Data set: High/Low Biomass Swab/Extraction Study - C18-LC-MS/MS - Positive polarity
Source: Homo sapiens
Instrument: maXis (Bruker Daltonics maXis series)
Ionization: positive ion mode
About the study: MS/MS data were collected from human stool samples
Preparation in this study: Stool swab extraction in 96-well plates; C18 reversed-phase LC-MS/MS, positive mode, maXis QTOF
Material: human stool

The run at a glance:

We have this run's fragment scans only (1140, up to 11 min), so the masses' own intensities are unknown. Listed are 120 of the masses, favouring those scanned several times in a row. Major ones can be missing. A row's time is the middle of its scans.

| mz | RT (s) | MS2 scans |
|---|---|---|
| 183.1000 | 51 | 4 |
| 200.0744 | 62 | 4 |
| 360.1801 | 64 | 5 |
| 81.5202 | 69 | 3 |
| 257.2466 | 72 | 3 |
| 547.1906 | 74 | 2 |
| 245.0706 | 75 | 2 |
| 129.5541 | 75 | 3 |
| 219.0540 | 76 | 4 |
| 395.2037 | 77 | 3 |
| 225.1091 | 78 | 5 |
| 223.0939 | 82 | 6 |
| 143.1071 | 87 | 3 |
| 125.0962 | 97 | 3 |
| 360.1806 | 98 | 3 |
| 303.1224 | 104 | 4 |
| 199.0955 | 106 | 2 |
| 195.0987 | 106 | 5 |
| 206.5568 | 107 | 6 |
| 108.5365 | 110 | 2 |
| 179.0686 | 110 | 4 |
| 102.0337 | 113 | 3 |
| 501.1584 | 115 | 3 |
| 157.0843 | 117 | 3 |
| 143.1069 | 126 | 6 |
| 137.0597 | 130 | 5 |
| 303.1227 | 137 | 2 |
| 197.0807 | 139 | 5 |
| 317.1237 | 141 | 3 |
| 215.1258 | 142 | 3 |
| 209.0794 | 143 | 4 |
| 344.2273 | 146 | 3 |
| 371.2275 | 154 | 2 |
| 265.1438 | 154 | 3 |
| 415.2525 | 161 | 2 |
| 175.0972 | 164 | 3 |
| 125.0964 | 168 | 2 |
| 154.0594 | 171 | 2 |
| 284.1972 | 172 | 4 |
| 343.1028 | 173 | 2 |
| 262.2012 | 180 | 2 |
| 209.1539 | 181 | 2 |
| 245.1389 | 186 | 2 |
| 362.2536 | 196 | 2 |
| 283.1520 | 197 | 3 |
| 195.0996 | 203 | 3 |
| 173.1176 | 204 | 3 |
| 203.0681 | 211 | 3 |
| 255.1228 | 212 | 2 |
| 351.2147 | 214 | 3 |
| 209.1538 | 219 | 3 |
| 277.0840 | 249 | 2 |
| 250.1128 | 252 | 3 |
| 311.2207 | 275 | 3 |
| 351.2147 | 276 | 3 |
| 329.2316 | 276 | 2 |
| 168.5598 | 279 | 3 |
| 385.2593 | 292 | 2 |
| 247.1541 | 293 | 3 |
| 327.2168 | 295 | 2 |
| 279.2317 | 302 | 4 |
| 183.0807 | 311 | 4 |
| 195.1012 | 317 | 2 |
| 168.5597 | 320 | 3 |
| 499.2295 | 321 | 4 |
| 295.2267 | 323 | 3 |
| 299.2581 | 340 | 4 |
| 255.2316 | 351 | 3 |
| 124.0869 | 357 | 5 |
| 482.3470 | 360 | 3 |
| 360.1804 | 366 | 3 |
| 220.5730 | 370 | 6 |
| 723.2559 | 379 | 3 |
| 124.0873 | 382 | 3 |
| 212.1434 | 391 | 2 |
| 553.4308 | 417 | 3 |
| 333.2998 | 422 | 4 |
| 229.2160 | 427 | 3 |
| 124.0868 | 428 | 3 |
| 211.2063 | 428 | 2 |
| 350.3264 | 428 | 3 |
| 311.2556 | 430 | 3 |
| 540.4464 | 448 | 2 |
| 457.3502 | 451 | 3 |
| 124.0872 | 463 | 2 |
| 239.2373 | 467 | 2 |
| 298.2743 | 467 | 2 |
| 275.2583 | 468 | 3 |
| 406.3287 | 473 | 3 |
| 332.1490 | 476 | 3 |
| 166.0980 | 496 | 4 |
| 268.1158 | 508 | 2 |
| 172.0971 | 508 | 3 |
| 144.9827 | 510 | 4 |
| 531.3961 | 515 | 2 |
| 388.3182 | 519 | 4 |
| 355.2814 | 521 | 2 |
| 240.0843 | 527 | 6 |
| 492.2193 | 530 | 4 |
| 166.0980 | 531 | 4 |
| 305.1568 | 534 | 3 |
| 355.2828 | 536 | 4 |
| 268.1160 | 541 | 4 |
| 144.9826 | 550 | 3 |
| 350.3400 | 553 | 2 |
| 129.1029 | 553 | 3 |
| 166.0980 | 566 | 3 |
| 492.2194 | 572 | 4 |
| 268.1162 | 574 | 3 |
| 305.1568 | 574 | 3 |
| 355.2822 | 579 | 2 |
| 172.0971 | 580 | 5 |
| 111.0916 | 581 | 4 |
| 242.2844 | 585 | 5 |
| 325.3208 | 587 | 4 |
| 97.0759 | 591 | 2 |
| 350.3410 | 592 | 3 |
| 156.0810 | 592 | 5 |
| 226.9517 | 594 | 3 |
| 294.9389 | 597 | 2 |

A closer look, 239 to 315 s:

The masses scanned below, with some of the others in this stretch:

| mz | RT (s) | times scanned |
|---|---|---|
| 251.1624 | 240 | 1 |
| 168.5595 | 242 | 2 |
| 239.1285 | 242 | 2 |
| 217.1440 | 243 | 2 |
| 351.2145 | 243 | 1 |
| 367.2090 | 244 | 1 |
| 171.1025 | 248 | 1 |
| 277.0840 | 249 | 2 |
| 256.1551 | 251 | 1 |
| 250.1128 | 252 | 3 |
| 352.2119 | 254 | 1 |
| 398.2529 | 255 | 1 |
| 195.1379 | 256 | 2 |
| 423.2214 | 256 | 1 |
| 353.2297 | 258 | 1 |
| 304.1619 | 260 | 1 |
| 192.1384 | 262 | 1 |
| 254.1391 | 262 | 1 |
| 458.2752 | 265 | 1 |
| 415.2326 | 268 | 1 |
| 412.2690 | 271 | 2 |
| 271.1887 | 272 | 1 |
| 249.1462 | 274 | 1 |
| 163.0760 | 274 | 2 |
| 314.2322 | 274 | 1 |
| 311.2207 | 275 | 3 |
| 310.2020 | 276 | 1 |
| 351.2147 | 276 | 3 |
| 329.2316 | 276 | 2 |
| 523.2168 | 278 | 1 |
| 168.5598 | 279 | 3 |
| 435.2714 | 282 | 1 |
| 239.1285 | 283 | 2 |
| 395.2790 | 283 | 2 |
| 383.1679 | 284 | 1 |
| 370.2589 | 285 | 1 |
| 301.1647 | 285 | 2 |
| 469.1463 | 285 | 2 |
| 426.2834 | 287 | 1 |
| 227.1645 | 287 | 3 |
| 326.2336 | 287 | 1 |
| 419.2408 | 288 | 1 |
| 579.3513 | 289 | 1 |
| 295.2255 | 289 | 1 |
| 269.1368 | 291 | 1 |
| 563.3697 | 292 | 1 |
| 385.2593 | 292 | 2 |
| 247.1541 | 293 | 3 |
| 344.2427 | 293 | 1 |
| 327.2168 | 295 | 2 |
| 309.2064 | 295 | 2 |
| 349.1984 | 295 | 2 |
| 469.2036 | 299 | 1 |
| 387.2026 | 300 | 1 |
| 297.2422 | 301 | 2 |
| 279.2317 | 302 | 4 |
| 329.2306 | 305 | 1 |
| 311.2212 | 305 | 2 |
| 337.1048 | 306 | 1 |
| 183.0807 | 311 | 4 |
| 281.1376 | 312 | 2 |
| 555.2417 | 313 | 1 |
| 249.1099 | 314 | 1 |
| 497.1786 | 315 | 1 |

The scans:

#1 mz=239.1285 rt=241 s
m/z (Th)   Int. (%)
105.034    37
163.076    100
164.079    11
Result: Likely formula C13H18O4 ([M+H]+, ion C13H19O4+). Confidence 1.00. Class: Benzene and substituted derivatives.
Chance of each structure for C13H18O4 [M+H]+:
- 1-(2-hydroxypropoxy)propan-2-yl benzoate, CC(O)COCC(C)OC(=O)c1ccccc1: 0.19
- 1-(1-hydroxypropan-2-yloxy)propan-2-yl benzoate, CC(CO)OCC(C)OC(=O)c1ccccc1: 0.09
- 2-(2-hydroxypropoxy)propyl benzoate, CC(O)COC(C)COC(=O)c1ccccc1: 0.08
- 3-(3-hydroxypropoxy)propyl benzoate, O=C(OCCCOCCCO)c1ccccc1: 0.06
- 2-(1-hydroxypropan-2-yloxy)propyl benzoate, CC(CO)OC(C)COC(=O)c1ccccc1: 0.04
- none of these: 0.54
Peak assignments:
- 105.034: C7H5O+
- 163.076: C10H11O2+

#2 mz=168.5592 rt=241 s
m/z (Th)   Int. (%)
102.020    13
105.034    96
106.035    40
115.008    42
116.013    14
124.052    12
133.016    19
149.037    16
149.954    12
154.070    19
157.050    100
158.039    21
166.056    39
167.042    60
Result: No annotation.

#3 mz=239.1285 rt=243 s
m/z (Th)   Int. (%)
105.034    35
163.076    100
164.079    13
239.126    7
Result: Likely formula C13H18O4 ([M+H]+, ion C13H19O4+). Confidence 0.98. Class: Benzene and substituted derivatives.
Peak assignments:
- 105.034: C7H5O+
- 163.076: C10H11O2+
- 239.126: C13H19O4+ precursor

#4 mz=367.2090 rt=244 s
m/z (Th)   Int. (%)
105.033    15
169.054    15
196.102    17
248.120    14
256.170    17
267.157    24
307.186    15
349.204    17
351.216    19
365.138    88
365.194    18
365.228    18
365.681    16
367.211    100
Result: Best ion formula, uncertain: C18H32NaO6+. The call may need more than this one scan.

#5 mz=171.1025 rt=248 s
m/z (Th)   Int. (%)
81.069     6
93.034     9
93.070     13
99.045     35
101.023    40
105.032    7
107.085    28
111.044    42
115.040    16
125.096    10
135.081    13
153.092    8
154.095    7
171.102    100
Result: Ion formula C9H15O3+; adduct and structure open. Confidence 1.00.
Peak assignments:
- 81.069: C6H9+
- 93.034: C6H5O+
- 93.070: C7H9+
- 99.045: C5H7O2+
- 101.023: C4H5O3+
- 105.032: C7H5O+
- 107.085: C8H11+
- 111.044: C6H7O2+
- 115.040: C5H7O3+
- 125.096: C8H13O+
- 135.081: C9H11O+
- 153.092: C9H13O2+
- 171.102: C9H15O3+ precursor

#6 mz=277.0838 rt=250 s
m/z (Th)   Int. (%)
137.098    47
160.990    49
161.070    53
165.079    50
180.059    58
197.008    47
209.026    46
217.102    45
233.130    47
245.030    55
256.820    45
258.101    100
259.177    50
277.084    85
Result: Small ions: 137.098 C9H13O+.

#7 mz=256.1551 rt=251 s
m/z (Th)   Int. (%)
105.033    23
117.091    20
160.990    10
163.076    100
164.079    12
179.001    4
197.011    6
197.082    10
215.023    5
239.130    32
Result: Likely formula C13H18O4 ([M+NH4]+, ion C13H22NO4+). Confidence 0.99. Class: Benzene and substituted derivatives.
Chance of each structure for C13H18O4 [M+NH4]+:
- 1-(2-hydroxypropoxy)propan-2-yl benzoate, CC(O)COCC(C)OC(=O)c1ccccc1: 0.28
- 1-(1-hydroxypropan-2-yloxy)propan-2-yl benzoate, CC(CO)OCC(C)OC(=O)c1ccccc1: 0.09
- 2-(2-hydroxypropoxy)propyl benzoate, CC(O)COC(C)COC(=O)c1ccccc1: 0.07
- 2-(1-hydroxypropan-2-yloxy)propyl benzoate, CC(CO)OC(C)COC(=O)c1ccccc1: 0.03
- none of these: 0.53
Peak assignments:
- 105.033: C7H5O+
- 117.091: C6H13O2+
- 163.076: C10H11O2+
- 197.082: C10H13O4+
- 239.130: C13H19O4+

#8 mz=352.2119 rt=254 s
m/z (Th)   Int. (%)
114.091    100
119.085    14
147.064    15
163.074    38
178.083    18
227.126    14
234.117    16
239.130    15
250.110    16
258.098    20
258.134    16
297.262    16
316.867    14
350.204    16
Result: No annotation.

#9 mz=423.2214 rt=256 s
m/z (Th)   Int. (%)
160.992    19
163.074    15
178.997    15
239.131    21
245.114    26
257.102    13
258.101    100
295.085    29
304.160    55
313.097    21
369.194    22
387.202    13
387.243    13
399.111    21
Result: Neutral losses: HCl to 387.243, 2 H2O to 387.202.

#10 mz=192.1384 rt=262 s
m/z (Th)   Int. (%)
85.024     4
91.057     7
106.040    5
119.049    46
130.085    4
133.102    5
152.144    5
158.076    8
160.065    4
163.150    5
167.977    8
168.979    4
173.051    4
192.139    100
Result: Likely formula C12H17NO ([M+H]+, ion C12H18NO+). Confidence 0.93. Class: Benzene and substituted derivatives.
Chance of each structure for C12H17NO [M+H]+:
- DEET, CCN(CC)C(=O)c1cccc(C)c1: 0.24
- N,N-diethyl-4-methylbenzamide, CCN(CC)C(=O)c1ccc(C)cc1: 0.09
- none of these: 0.67
Peak assignments:
- 119.049: C8H7O+
- 133.102: C10H13+
- 192.139: C12H18NO+ precursor

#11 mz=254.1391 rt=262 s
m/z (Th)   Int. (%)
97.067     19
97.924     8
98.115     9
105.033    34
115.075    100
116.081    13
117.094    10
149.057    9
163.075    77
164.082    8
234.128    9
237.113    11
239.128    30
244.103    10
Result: Best ion formula, uncertain: C13H20NO4+. Confidence 0.81.
Peak assignments:
- 105.033: C7H5O+
- 115.075: C6H11O2+
- 163.075: C10H11O2+
- 237.113: C13H17O4+

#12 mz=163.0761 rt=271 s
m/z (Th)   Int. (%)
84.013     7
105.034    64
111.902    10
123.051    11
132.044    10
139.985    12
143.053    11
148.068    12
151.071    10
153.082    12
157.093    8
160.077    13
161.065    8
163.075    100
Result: Best ion formula, uncertain: C10H11O2+. This scan alone may not settle the call.

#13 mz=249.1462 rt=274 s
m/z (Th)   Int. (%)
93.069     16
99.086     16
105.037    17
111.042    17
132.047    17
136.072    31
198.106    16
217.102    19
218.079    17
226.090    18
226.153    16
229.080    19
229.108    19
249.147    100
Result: Best ion formula, uncertain: C13H22NaO3+. Another ion of the same compound would help confirm this. Some main peaks are unassigned, so the spectrum may be mixed.

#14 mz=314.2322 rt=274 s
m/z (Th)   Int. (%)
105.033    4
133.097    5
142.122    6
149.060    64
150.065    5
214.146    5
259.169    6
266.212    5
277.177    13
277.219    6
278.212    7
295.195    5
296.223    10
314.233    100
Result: Best ion formula, uncertain: C17H32NO4+. This scan alone may not settle the call. Confidence 0.77.
Peak assignments:
- 105.033: C7H5O+
- 142.122: C8H16NO+
- 149.060: C9H9O2+
- 266.212: C16H28NO2+
- 278.212: C17H28NO2+
- 296.223: C17H30NO3+
- 314.233: C17H32NO4+ precursor

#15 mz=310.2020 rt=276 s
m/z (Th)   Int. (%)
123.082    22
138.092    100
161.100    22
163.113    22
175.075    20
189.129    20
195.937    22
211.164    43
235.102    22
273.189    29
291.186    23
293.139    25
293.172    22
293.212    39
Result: Best ion formula, uncertain: C17H28NO4+. Some main peaks are unassigned, so the spectrum may be mixed.

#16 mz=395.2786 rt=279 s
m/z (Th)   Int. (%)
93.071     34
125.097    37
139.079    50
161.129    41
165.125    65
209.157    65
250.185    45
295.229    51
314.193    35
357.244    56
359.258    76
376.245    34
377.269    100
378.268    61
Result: Best ion formula, uncertain: C23H39O5+. This scan alone may not settle the call. Some main peaks are unassigned, so the spectrum may be mixed.

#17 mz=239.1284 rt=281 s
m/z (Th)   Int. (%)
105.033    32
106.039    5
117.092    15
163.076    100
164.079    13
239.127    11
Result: Likely formula C13H18O4 ([M+H]+, ion C13H19O4+). Confidence 0.96. Class: Benzene and substituted derivatives.
Peak assignments:
- 105.033: C7H5O+
- 117.092: C6H13O2+
- 163.076: C10H11O2+
- 239.127: C13H19O4+ precursor

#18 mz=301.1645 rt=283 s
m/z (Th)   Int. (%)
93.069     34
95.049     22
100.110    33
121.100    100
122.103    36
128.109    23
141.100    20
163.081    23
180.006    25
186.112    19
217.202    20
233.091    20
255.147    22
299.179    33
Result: Neutral losses: C6H12O6 to 121.100. Small ions: 128.109 C7H14NO+.

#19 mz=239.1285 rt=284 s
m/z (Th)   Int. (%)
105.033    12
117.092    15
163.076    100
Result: Likely formula C13H18O4 ([M+H]+, ion C13H19O4+). Confidence 0.94. Class: Benzene and substituted derivatives.
Peak assignments:
- 105.033: C7H5O+
- 117.092: C6H13O2+
- 163.076: C10H11O2+

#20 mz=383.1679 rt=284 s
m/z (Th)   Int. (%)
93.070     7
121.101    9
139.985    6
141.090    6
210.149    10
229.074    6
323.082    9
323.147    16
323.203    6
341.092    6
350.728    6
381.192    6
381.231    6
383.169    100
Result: Neutral losses: C2H4O2 to 323.147. Small ions: 93.070 C7H9+.

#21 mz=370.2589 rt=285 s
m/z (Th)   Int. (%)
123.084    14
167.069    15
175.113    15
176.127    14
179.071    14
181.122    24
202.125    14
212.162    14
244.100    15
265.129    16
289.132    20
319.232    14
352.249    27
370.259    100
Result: Best ion formula, uncertain: C20H36NO5+. Some main peaks are unassigned, so the spectrum may be mixed.

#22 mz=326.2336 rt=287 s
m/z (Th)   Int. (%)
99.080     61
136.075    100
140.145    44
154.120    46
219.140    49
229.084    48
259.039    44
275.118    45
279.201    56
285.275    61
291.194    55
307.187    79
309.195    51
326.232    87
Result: Best ion formula, uncertain: C18H32NO4+. Some main peaks are unassigned, so the spectrum may be mixed.

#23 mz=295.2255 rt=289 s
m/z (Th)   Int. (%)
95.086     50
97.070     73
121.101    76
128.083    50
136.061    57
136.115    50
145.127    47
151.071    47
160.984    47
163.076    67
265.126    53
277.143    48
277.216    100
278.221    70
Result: Ion formula C18H31O3+; adduct and structure open. This scan alone may not settle the call. Some main peaks are unassigned, so the spectrum may be mixed.

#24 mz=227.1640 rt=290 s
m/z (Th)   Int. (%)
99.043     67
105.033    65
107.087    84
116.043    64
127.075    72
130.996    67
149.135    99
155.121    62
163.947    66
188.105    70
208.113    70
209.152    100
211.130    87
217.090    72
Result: Best ion formula, uncertain: C13H23O3+. Some main peaks are unassigned, so the spectrum may be mixed.

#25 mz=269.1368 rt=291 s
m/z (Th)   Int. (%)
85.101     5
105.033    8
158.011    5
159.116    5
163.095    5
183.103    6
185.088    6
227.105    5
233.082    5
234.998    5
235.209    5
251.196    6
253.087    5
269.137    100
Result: Ion formula C12H22NaO5+; adduct and structure open. Another ion of the same compound would help confirm this.

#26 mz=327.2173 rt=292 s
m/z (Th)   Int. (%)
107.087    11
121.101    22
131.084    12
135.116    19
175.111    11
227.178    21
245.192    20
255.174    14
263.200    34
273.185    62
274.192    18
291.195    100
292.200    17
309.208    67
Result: Likely formula C18H30O5 ([M+H]+, ion C18H31O5+). Confidence 0.83.
Peak assignments:
- 121.101: C9H13+
- 135.116: C10H15+
- 175.111: C12H15O+
- 227.178: C17H23+
- 245.192: C17H25O+
- 255.174: C18H23O+
- 263.200: C17H27O2+
- 273.185: C18H25O2+
- 291.195: C18H27O3+
- 309.208: C18H29O4+

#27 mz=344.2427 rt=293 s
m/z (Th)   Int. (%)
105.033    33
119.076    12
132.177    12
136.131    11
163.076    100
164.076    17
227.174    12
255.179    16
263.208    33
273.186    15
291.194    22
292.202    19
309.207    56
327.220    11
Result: Comes out with scan 26, and the two masses fit one molecule, C18H30O5, as [M+H]+ there and [M+NH4]+ here. The ion is then C18H34NO5+.
Peak assignments:
- 105.033: C7H5O+
- 163.076: C10H11O2+
- 273.186: C18H25O2+
- 291.194: C18H27O3+
- 309.207: C18H29O4+

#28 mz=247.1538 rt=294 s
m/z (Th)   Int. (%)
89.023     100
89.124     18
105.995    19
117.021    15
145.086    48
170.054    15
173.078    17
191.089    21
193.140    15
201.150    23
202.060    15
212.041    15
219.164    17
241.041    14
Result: Best ion formula, uncertain: C12H23O5+. Some main peaks are unassigned, so the spectrum may be mixed.

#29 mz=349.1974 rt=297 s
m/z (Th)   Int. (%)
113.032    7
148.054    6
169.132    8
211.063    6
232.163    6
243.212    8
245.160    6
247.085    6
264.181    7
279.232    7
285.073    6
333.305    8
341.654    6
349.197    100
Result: Elutes with scan 26, and together they fit one molecule, C18H30O5, as [M+H]+ there and [M+Na]+ here. So this ion is probably C18H30NaO5+.

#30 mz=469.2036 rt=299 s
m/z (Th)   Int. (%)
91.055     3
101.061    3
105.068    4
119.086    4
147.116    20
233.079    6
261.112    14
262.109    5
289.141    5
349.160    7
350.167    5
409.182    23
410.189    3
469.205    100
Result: Neutral losses: C2H4O2 to 409.182, C6H12O6 to 289.141. Small ions: 119.086 C9H11+.

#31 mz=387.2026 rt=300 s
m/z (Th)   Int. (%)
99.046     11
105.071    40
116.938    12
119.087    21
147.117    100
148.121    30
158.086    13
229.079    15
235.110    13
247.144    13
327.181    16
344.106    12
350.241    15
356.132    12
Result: Neutral losses: C2H4O2 to 327.181. Small ions: 147.117 C11H15+, 119.087 C9H11+, 105.071 C8H9+.

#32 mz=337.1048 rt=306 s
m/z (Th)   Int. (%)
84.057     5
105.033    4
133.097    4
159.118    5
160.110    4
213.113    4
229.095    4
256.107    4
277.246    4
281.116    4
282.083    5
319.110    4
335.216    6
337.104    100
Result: Best ion formula, uncertain: C18H18NaO5+. Another ion of the same compound would help confirm this.

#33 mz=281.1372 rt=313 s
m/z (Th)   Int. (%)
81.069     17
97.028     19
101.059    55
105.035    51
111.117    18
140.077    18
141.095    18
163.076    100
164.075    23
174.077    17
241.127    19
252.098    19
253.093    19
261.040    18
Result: Best ion formula, uncertain: C15H21O5+.

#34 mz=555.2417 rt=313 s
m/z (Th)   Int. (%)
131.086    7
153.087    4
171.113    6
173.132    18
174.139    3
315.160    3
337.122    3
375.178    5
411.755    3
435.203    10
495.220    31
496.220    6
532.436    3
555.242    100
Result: Best ion formula, uncertain: C25H40NaO12+. Confidence 0.60.
Peak assignments:
- 131.086: C10H11+
- 173.132: C13H17+
- 375.178: C19H28NaO6+
- 495.220: C23H36NaO10+
- 555.242: C25H40NaO12+ precursor

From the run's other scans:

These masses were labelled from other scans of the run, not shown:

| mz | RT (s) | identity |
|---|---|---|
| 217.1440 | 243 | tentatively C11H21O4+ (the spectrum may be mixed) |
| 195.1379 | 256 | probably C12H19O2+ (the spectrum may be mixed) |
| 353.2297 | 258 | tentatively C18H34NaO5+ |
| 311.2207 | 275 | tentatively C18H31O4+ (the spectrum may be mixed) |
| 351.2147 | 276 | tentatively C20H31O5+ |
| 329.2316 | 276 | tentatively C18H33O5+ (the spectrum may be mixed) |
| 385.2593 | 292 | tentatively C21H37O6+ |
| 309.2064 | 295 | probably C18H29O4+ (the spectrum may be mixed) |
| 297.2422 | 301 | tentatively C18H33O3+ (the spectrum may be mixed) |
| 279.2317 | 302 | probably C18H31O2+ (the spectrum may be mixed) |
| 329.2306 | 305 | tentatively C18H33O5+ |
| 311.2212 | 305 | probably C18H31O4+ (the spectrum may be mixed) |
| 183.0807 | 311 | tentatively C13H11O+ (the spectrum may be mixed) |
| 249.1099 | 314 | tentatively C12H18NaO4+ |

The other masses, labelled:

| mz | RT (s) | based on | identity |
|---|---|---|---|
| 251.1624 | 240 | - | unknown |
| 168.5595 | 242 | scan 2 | unknown |
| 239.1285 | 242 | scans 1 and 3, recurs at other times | probably C13H18O4 [M+H]+ (perhaps background, or a peak's tail) |
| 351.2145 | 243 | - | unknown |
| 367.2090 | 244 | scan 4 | tentatively C18H32NaO6+ |
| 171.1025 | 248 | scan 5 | C9H15O3+ |
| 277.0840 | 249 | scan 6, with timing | probably [M+K]+ of the molecule that gives 256.1551 (C13H18O4) |
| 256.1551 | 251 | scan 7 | probably C13H18O4 [M+NH4]+ |
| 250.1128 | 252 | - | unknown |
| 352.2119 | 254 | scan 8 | unknown |
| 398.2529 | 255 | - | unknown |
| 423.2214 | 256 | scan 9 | unknown |
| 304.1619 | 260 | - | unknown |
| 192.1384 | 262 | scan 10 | probably C12H17NO [M+H]+ |
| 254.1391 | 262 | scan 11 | tentatively C13H20NO4+ |
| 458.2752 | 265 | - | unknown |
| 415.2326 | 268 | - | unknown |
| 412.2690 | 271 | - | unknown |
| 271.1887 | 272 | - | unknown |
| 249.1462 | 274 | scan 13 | tentatively C13H22NaO3+ (the spectrum may be mixed) |
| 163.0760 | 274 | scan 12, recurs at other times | tentatively C10H11O2+ (perhaps background, or a peak's tail) |
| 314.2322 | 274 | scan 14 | tentatively C17H32NO4+ |
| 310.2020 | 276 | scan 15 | tentatively C17H28NO4+ (the spectrum may be mixed) |
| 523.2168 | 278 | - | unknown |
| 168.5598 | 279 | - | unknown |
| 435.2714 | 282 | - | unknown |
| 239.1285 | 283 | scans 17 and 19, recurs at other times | probably C13H18O4 [M+H]+ (perhaps background, or a peak's tail) |
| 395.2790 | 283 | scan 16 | tentatively C23H39O5+ (the spectrum may be mixed) |
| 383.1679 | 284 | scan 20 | unknown |
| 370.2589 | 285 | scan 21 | tentatively C20H36NO5+ (the spectrum may be mixed) |
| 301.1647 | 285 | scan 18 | unknown |
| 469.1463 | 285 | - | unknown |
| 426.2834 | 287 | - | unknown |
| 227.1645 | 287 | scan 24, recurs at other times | tentatively C13H23O3+ (the spectrum may be mixed) (perhaps background, or a peak's tail) |
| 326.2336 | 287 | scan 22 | tentatively C18H32NO4+ (the spectrum may be mixed) |
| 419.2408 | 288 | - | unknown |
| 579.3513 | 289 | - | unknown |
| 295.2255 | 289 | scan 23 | probably C18H31O3+ (the spectrum may be mixed) |
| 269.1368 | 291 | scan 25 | probably C12H22NaO5+ |
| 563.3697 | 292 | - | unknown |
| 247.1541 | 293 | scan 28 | tentatively C12H23O5+ (the spectrum may be mixed) |
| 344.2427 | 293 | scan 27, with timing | probably [M+NH4]+ of the molecule that gives 327.2168 (C18H30O5) |
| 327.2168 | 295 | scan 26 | probably C18H30O5 [M+H]+ |
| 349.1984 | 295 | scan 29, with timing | probably [M+Na]+ of the molecule that gives 327.2168 (C18H30O5) |
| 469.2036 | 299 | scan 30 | unknown |
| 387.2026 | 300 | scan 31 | unknown |
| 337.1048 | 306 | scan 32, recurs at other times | tentatively C18H18NaO5+ (perhaps background, or a peak's tail) |
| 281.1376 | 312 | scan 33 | tentatively C15H21O5+ |
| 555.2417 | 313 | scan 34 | tentatively C25H40NaO12+ |
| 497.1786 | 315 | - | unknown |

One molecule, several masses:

- At 251 s, 2 masses probably come from one molecule, C13H18O4: 256.1551 [M+NH4]+ and 277.0840 [M+K]+.
- At 295 s, 3 masses probably come from one molecule, C18H30O5: 327.2168 [M+H]+, 349.1984 [M+Na]+ and 344.2427 [M+NH4]+.